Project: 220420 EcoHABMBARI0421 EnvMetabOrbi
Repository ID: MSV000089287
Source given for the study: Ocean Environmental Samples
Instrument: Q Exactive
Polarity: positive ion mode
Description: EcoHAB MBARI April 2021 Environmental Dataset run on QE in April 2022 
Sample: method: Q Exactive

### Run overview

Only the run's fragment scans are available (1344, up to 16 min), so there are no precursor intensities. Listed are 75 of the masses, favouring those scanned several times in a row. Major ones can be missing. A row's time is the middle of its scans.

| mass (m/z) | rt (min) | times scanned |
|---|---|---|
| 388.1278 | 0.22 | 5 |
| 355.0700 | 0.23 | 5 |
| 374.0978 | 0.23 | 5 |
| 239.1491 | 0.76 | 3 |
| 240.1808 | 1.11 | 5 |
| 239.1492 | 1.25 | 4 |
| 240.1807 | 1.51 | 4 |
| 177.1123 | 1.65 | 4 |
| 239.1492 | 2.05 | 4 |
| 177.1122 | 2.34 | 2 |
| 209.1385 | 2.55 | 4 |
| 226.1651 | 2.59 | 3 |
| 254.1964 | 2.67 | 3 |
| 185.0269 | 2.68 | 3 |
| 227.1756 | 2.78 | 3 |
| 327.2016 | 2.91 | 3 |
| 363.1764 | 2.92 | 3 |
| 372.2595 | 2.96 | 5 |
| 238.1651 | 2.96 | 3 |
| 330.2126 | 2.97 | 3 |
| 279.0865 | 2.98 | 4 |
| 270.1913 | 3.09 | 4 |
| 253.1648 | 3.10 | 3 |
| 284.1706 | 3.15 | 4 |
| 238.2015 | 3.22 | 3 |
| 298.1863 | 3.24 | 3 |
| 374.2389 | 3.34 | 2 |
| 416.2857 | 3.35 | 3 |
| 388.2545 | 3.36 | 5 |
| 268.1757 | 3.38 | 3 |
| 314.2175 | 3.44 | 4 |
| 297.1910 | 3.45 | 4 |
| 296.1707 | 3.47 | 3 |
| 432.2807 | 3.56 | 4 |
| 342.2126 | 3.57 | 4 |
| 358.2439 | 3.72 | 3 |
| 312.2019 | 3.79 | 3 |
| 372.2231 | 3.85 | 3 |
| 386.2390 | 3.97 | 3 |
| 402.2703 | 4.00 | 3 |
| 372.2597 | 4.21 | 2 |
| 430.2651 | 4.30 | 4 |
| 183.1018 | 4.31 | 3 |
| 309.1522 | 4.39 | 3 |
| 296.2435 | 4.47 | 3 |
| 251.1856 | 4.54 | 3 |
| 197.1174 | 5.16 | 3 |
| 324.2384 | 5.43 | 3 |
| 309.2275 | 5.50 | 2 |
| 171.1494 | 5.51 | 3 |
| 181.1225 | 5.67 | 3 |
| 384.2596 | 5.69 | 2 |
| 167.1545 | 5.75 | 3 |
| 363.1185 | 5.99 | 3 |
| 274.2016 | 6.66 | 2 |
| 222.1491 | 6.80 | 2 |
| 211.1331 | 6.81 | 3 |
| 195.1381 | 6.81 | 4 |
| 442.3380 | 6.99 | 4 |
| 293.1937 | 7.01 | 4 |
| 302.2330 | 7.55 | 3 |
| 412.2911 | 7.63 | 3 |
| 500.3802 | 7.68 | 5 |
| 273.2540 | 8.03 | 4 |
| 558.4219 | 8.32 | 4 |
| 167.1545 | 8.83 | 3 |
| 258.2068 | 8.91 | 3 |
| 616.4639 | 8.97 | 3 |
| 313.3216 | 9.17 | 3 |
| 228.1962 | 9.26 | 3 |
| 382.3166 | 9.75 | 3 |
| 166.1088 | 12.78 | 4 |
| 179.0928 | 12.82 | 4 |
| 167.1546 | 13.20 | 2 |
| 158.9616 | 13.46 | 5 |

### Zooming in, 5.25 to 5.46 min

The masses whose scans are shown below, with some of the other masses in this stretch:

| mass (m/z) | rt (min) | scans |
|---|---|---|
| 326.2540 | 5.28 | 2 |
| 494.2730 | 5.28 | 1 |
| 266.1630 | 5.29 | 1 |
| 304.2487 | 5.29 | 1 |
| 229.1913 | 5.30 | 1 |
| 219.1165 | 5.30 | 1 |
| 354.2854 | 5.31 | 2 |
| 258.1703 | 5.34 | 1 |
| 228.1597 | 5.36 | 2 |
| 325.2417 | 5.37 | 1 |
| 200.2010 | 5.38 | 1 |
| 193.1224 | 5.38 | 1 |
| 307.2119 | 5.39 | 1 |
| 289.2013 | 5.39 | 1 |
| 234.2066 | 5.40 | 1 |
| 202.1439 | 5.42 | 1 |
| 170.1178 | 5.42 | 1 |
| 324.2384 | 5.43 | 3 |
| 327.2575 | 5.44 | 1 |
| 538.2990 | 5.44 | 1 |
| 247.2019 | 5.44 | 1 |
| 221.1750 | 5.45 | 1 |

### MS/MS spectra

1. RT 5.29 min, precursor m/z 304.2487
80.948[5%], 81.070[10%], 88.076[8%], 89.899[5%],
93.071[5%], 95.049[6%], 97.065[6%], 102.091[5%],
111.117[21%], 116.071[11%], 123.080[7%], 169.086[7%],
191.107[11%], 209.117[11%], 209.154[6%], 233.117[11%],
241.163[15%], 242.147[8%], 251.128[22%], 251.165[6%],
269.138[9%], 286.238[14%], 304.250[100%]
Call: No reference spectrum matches. Formula: undetermined. Neutral losses: H2O to 286.238. Fragments with one fitting formula: 116.071 C5H10NO2+, 111.117 C8H15+, 102.091 C5H12NO+, 97.065 C6H9O+, 95.049 C6H7O+, 88.076 C4H10NO+, 81.070 C6H9+.

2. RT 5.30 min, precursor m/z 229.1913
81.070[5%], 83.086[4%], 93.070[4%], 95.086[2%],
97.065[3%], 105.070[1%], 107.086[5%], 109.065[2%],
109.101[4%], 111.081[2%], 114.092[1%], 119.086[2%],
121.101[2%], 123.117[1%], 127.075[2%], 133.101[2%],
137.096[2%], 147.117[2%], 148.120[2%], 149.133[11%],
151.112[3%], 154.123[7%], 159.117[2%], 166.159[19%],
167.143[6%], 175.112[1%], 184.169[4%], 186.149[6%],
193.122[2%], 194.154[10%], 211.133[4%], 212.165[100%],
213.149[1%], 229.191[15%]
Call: Ion formula C12H25N2O2+; adduct and structure open. Estimated probability 1.00.
Fragment ions:
81.070 C6H9+
93.070 C7H9+
107.086 C8H11+
109.101 C8H13+
149.133 C11H17+
154.123 C9H16NO+ loss of C3H9NO
166.159 C11H20N+ loss of CH5NO2
167.143 C11H19O+ loss of CH6N2O
184.169 C11H22NO+ loss of CH3NO
186.149 C10H20NO2+ loss of C2H5N
194.154 C12H20NO+ loss of H2O + NH3
212.165 C12H22NO2+ loss of NH3
229.191 C12H25N2O2+ precursor
Possible structures (probability):
Dodecanediamide, NC(=O)CCCCCCCCCCC(N)=O as [M+H]+: 0.44
2,9-dimethyldecanediamide, CC(CCCCCCC(C)C(N)=O)C(N)=O as [M+H]+: 0.06
azacyclotridecane-2,13-dione, O=C1CCCCCCCCCCC(=O)N1 as [M+NH4]+: 0.04
other: 0.46

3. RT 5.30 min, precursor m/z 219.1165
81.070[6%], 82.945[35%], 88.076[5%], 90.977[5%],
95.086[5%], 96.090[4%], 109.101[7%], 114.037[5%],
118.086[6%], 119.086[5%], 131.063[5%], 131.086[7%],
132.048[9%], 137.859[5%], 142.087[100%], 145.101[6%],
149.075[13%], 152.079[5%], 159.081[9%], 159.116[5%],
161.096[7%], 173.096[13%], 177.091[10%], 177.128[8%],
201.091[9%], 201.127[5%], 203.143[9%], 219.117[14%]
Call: Best ion formula, uncertain: C9H19N2O2S+. This spectrum alone may not be enough to confirm it. Estimated probability 0.76.
Fragment ions:
81.070 C6H9+
88.076 C4H10NO+
95.086 C7H11+
109.101 C8H13+
114.037 C5H8NS+
118.086 C5H12NO2+
119.086 C9H11+
131.063 C5H11N2S+ loss of C4H8O2
132.048 C5H10NOS+ loss of C4H9NO
142.087 C7H12NO2+ loss of C2H7NS
149.075 C5H13N2OS+ loss of C4H6O
219.117 C9H19N2O2S+ precursor
Possible structures for C9H18N2O2S [M+H]+ (probability):
N-[3-oxo-3-(2-sulfanylethylamino)propyl]butanamide, CCCC(=O)NCCC(=O)NCCS: 0.42
other: 0.58

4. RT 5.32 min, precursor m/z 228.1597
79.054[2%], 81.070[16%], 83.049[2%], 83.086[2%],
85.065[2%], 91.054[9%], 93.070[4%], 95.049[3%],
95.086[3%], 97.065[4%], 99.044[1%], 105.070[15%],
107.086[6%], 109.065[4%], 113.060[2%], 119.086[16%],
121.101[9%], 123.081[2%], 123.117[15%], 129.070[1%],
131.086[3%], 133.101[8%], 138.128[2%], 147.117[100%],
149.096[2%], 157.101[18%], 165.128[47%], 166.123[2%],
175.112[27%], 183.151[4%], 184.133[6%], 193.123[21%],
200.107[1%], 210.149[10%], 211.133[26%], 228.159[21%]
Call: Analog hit: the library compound | NC(CCCCCC(=O)O)CCCCC(=O)O | [M+H]+ | delta -18.0106 | -H2O. That gives C12H22NO3+. Reads as water lost: an anhydro form, or an in-source dehydration ion of the same compound. The formula is firmer than the structure.
Fragment ions:
79.054 C6H7+
81.070 C6H9+
83.049 C5H7O+
83.086 C6H11+
85.065 C5H9O+
91.054 C7H7+
93.070 C7H9+
95.049 C6H7O+
95.086 C7H11+
97.065 C6H9O+
105.070 C8H9+
107.086 C8H11+
109.065 C7H9O+
113.060 C6H9O2+
119.086 C9H11+
121.101 C9H13+
123.117 C9H15+
129.070 C10H9+
131.086 C10H11+
133.101 C10H13+
147.117 C11H15+
149.096 C10H13O+
157.101 C12H13+
165.128 C11H17O+ loss of CH5NO2
175.112 C12H15O+ loss of 2 H2O + NH3
193.123 C12H17O2+ loss of H2O + NH3
211.133 C12H19O3+ loss of NH3
228.159 C12H22NO3+ precursor

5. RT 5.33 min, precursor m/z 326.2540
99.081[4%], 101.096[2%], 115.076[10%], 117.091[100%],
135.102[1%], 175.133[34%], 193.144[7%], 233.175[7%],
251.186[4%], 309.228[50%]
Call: [M+NH4]+ of C15H32O6; a weak lead is PPG (5), CC(O)COC(C)COC(C)COC(C)COC(C)CO or something close to it. Estimated probability 0.57. Likely class: Organooxygen compounds.
Fragment ions:
115.076 C6H11O2+
117.091 C6H13O2+
175.133 C9H19O3+
193.144 C9H21O4+
233.175 C12H25O4+
309.228 C15H33O6+ loss of NH3
Possible structures for C15H32O6 [M+NH4]+ (probability):
PPG (5), CC(O)COC(C)COC(C)COC(C)COC(C)CO: 0.33
OCCCOCCCOCCCOCCCOCCCO: 0.22
CC(O)COCC(C)OCC(C)OCC(C)OCC(C)O (in silico): 0.06
CC(O)COC(C)COCC(C)OCC(C)OCC(C)O: 0.04
CC(O)COCC(C)OC(C)COCC(C)OC(C)CO: 0.03
other: 0.32

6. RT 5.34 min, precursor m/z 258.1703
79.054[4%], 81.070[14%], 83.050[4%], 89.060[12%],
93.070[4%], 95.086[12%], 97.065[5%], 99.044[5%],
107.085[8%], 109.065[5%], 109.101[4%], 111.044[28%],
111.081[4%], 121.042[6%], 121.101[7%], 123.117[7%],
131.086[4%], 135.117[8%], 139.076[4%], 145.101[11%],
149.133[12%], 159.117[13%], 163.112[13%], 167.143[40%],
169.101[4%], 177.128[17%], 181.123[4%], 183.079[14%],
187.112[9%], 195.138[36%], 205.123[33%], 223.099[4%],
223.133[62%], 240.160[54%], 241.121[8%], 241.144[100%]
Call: Ion formula C13H24NO4+; adduct and structure open. Estimated probability 1.00.
Fragment ions:
79.054 C6H7+
81.070 C6H9+
89.060 C4H9O2+
95.086 C7H11+
97.065 C6H9O+
99.044 C5H7O2+
107.085 C8H11+
109.065 C7H9O+
109.101 C8H13+
111.044 C6H7O2+
121.101 C9H13+
123.117 C9H15+
131.086 C10H11+
135.117 C10H15+
145.101 C11H13+
149.133 C11H17+
159.117 C12H15+
163.112 C11H15O+
167.143 C11H19O+ loss of C2H5NO3
177.128 C12H17O+
181.123 C11H17O2+ loss of C2H7NO2
187.112 C13H15O+
195.138 C12H19O2+ loss of CH5NO2
205.123 C13H17O2+ loss of 2 H2O + NH3
223.133 C13H19O3+ loss of H2O + NH3
240.160 C13H22NO3+ loss of H2O
241.144 C13H21O4+ loss of NH3

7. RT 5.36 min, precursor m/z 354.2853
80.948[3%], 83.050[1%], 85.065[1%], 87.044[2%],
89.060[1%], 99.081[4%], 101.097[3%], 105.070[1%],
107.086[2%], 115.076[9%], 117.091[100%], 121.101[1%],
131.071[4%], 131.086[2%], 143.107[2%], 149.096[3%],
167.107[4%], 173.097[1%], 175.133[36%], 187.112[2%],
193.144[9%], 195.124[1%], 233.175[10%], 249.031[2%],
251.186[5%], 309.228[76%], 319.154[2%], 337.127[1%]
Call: C17H40NO6+; most likely C17H36O6 as [M+NH4]+. No structure assigned. Estimated probability 0.97. Likely class: Organooxygen compounds.
Fragment ions:
99.081 C6H11O+
115.076 C6H11O2+
117.091 C6H13O2+
175.133 C9H19O3+
193.144 C9H21O4+
251.186 C12H27O5+
309.228 C15H33O6+ loss of C2H7N
Possible structures for C17H36O6 [M+NH4]+ (probability):
CCOCC(C)OCC(C)OCC(C)OCC(C)OCC(C)O: 0.43
CCOC(C)COC(C)COC(C)COC(C)COC(C)CO: 0.11
CCOCCCOCCCOCCCOCCCOCCCO (in silico): 0.03
other: 0.43

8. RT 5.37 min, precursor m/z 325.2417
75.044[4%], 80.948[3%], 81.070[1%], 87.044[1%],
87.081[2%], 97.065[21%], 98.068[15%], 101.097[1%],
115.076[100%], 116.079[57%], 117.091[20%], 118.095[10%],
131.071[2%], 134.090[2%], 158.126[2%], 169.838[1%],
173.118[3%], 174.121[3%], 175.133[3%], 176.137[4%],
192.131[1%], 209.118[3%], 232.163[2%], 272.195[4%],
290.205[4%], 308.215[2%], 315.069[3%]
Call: C15H34NO6+; most likely C15H30O6 as [M+NH4]+. No structure assigned. The selected precursor is its M+1 isotope peak. Estimated probability 0.91.

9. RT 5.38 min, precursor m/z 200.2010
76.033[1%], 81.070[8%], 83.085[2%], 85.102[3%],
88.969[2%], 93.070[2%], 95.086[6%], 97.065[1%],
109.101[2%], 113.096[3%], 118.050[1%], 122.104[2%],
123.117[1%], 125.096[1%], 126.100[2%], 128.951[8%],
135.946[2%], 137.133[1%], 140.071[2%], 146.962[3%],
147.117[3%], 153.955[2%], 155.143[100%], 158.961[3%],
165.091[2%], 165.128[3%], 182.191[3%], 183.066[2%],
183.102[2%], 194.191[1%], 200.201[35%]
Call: Ion formula C12H26NO+; adduct and structure open. Estimated probability 1.00.
Fragment ions:
81.070 C6H9+
95.086 C7H11+
155.143 C10H19O+ loss of C2H7N
200.201 C12H26NO+ precursor

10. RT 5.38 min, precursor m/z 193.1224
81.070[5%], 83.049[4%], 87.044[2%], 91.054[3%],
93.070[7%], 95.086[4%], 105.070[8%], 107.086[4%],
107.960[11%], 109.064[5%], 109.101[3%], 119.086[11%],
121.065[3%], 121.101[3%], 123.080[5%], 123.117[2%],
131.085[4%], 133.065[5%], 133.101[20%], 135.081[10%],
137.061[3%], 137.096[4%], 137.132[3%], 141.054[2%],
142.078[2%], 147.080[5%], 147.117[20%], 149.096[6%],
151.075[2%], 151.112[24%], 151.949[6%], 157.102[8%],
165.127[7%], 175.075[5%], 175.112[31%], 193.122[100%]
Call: Ion formula C12H17O2+; adduct and structure open. Estimated probability 1.00.
Fragment ions:
81.070 C6H9+
83.049 C5H7O+
87.044 C4H7O2+
91.054 C7H7+
93.070 C7H9+
95.086 C7H11+ loss of C5H6O2
105.070 C8H9+ loss of C4H8O2
107.086 C8H11+ loss of C4H6O2
109.064 C7H9O+ loss of C5H8O
109.101 C8H13+ loss of C4H4O2
119.086 C9H11+ loss of C3H6O2
121.065 C8H9O+ loss of C4H8O
121.101 C9H13+ loss of C3H4O2
123.080 C8H11O+ loss of C4H6O
123.117 C9H15+ loss of C3H2O2
131.085 C10H11+ loss of C2H6O2
133.065 C9H9O+ loss of C3H8O
133.101 C10H13+ loss of C2H4O2
135.081 C9H11O+ loss of C3H6O
137.061 C8H9O2+ loss of C4H8
137.096 C9H13O+ loss of C3H4O
137.132 C10H17+ loss of C2O2
147.080 C10H11O+ loss of C2H6O
147.117 C11H15+ loss of CH2O2
149.096 C10H13O+ loss of C2H4O
151.075 C9H11O2+ loss of C3H6
151.112 C10H15O+ loss of C2H2O
157.102 C12H13+ loss of 2 H2O
165.127 C11H17O+ loss of CO
175.112 C12H15O+ loss of H2O
193.122 C12H17O2+ precursor

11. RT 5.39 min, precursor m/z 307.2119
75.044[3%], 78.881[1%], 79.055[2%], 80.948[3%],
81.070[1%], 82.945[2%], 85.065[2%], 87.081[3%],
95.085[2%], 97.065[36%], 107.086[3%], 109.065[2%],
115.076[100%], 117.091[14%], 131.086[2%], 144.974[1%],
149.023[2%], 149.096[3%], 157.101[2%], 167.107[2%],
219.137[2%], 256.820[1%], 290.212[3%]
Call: C15H31O6+; most likely C15H30O6 as [M+H]+. No structure assigned. Estimated probability 0.81.
Fragment ions:
97.065 C6H9O+
115.076 C6H11O2+
117.091 C6H13O2+

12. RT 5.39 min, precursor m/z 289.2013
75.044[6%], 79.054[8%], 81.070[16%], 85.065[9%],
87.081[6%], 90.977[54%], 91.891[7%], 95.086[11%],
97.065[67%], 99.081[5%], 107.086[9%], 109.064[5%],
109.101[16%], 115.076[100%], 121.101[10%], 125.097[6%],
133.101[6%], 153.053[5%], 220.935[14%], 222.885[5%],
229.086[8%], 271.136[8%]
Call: Ion formula C15H29O5+; adduct and structure open. Estimated probability 0.98.
Fragment ions:
75.044 C3H7O2+
79.054 C6H7+
81.070 C6H9+
85.065 C5H9O+
87.081 C5H11O+
95.086 C7H11+
97.065 C6H9O+
99.081 C6H11O+
107.086 C8H11+
109.064 C7H9O+
109.101 C8H13+
115.076 C6H11O2+
121.101 C9H13+
125.097 C8H13O+
133.101 C10H13+

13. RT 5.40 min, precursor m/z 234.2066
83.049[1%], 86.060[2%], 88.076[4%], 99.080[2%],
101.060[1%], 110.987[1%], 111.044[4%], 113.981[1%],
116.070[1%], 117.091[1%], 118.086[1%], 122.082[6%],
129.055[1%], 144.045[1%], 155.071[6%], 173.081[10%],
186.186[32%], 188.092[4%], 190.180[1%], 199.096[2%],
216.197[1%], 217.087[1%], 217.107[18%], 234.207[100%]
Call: Tentatively N,N-bis(2-hydroxyethyl)octan-1-amine oxide, CCCCCCCC[N+]([O-])(CCO)CCO (C12H27NO3, [M+H]+).

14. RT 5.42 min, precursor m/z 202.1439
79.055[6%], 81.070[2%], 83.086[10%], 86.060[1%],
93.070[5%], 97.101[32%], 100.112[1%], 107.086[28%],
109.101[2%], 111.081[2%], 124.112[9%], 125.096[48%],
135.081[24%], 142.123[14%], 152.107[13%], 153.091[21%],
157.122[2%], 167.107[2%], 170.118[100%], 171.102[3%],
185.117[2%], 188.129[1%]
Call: Ion formula C10H20NO3+; adduct and structure open. Estimated probability 1.00. Likely class: Fatty Acyls.
Fragment ions:
79.055 C6H7+
83.086 C6H11+
93.070 C7H9+
97.101 C7H13+
107.086 C8H11+
124.112 C8H14N+ loss of C2H6O3
125.096 C8H13O+ loss of C2H7NO2
135.081 C9H11O+
142.123 C8H16NO+ loss of C2H4O2
152.107 C9H14NO+
153.091 C9H13O2+
170.118 C9H16NO2+ loss of CH4O

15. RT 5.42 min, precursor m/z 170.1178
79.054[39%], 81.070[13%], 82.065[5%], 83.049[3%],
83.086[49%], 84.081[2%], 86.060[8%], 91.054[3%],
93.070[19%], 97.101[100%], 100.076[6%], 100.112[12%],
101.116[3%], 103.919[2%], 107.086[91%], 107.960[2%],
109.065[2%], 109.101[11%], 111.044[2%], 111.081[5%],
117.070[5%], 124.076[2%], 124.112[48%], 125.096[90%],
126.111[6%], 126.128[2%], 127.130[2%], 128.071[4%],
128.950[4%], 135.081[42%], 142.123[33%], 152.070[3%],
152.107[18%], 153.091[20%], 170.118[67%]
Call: Ion formula C9H16NO2+; adduct and structure open. May be an in-source fragment. Estimated probability 1.00.
Fragment ions:
79.054 C6H7+ loss of C3H9NO2
81.070 C6H9+ loss of C3H7NO2
82.065 C5H8N+ loss of C4H8O2
83.086 C6H11+ loss of C3H5NO2
86.060 C4H8NO+ loss of C5H8O
93.070 C7H9+ loss of C2H7NO2
97.101 C7H13+ loss of C2H3NO2
100.076 C5H10NO+ loss of C4H6O
100.112 C6H14N+ loss of C3H2O2
107.086 C8H11+ loss of CH5NO2
109.101 C8H13+ loss of CH3NO2
111.081 C7H11O+ loss of C2H5NO
117.070 C9H9+ loss of 2 H2O + NH3
124.112 C8H14N+ loss of CH2O2
125.096 C8H13O+ loss of CH3NO
128.071 C6H10NO2+ loss of C3H6
135.081 C9H11O+ loss of H2O + NH3
142.123 C8H16NO+ loss of CO
152.107 C9H14NO+ loss of H2O
153.091 C9H13O2+ loss of NH3
170.118 C9H16NO2+ precursor

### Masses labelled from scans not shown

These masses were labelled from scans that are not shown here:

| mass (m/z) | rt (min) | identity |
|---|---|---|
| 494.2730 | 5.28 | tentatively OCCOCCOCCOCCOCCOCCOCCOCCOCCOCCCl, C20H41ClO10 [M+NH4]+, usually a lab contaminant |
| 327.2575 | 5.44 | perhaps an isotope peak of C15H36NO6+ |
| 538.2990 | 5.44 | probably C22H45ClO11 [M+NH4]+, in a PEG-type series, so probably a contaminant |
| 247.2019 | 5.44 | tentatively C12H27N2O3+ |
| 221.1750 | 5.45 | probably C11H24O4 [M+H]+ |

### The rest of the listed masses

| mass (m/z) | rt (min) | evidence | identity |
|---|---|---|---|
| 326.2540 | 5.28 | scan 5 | tentatively PPG (5) or an isomer, C15H32O6 [M+NH4]+, usually a lab contaminant |
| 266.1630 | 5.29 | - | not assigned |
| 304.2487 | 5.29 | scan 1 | not assigned |
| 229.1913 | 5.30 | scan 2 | C12H25N2O2+ |
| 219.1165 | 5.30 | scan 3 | tentatively C9H19N2O2S+ |
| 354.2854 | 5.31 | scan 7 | probably C17H36O6 [M+NH4]+ |
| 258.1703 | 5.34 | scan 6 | C13H24NO4+ |
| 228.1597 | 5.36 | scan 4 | C12H22NO3+ |
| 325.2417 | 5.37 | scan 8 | perhaps an isotope peak of C15H34NO6+ |
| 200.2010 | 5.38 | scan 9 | C12H26NO+ |
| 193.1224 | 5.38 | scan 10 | C12H17O2+ |
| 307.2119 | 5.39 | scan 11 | probably C15H30O6 [M+H]+ |
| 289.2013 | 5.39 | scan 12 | C15H29O5+ |
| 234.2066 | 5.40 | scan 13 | tentatively N,N-bis(2-hydroxyethyl)octan-1-amine oxide, C12H27NO3 [M+H]+, usually a lab contaminant |
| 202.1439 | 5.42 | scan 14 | C10H20NO3+ |
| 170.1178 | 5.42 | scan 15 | C9H16NO2+ |
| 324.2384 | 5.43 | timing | probably [M+NH4]+ of the molecule that gives 307.2119 (C15H30O6) |

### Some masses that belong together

- At 5.39 min, 2 masses probably come from one molecule, C15H30O6: 307.2119 [M+H]+ and 324.2384 [M+NH4]+.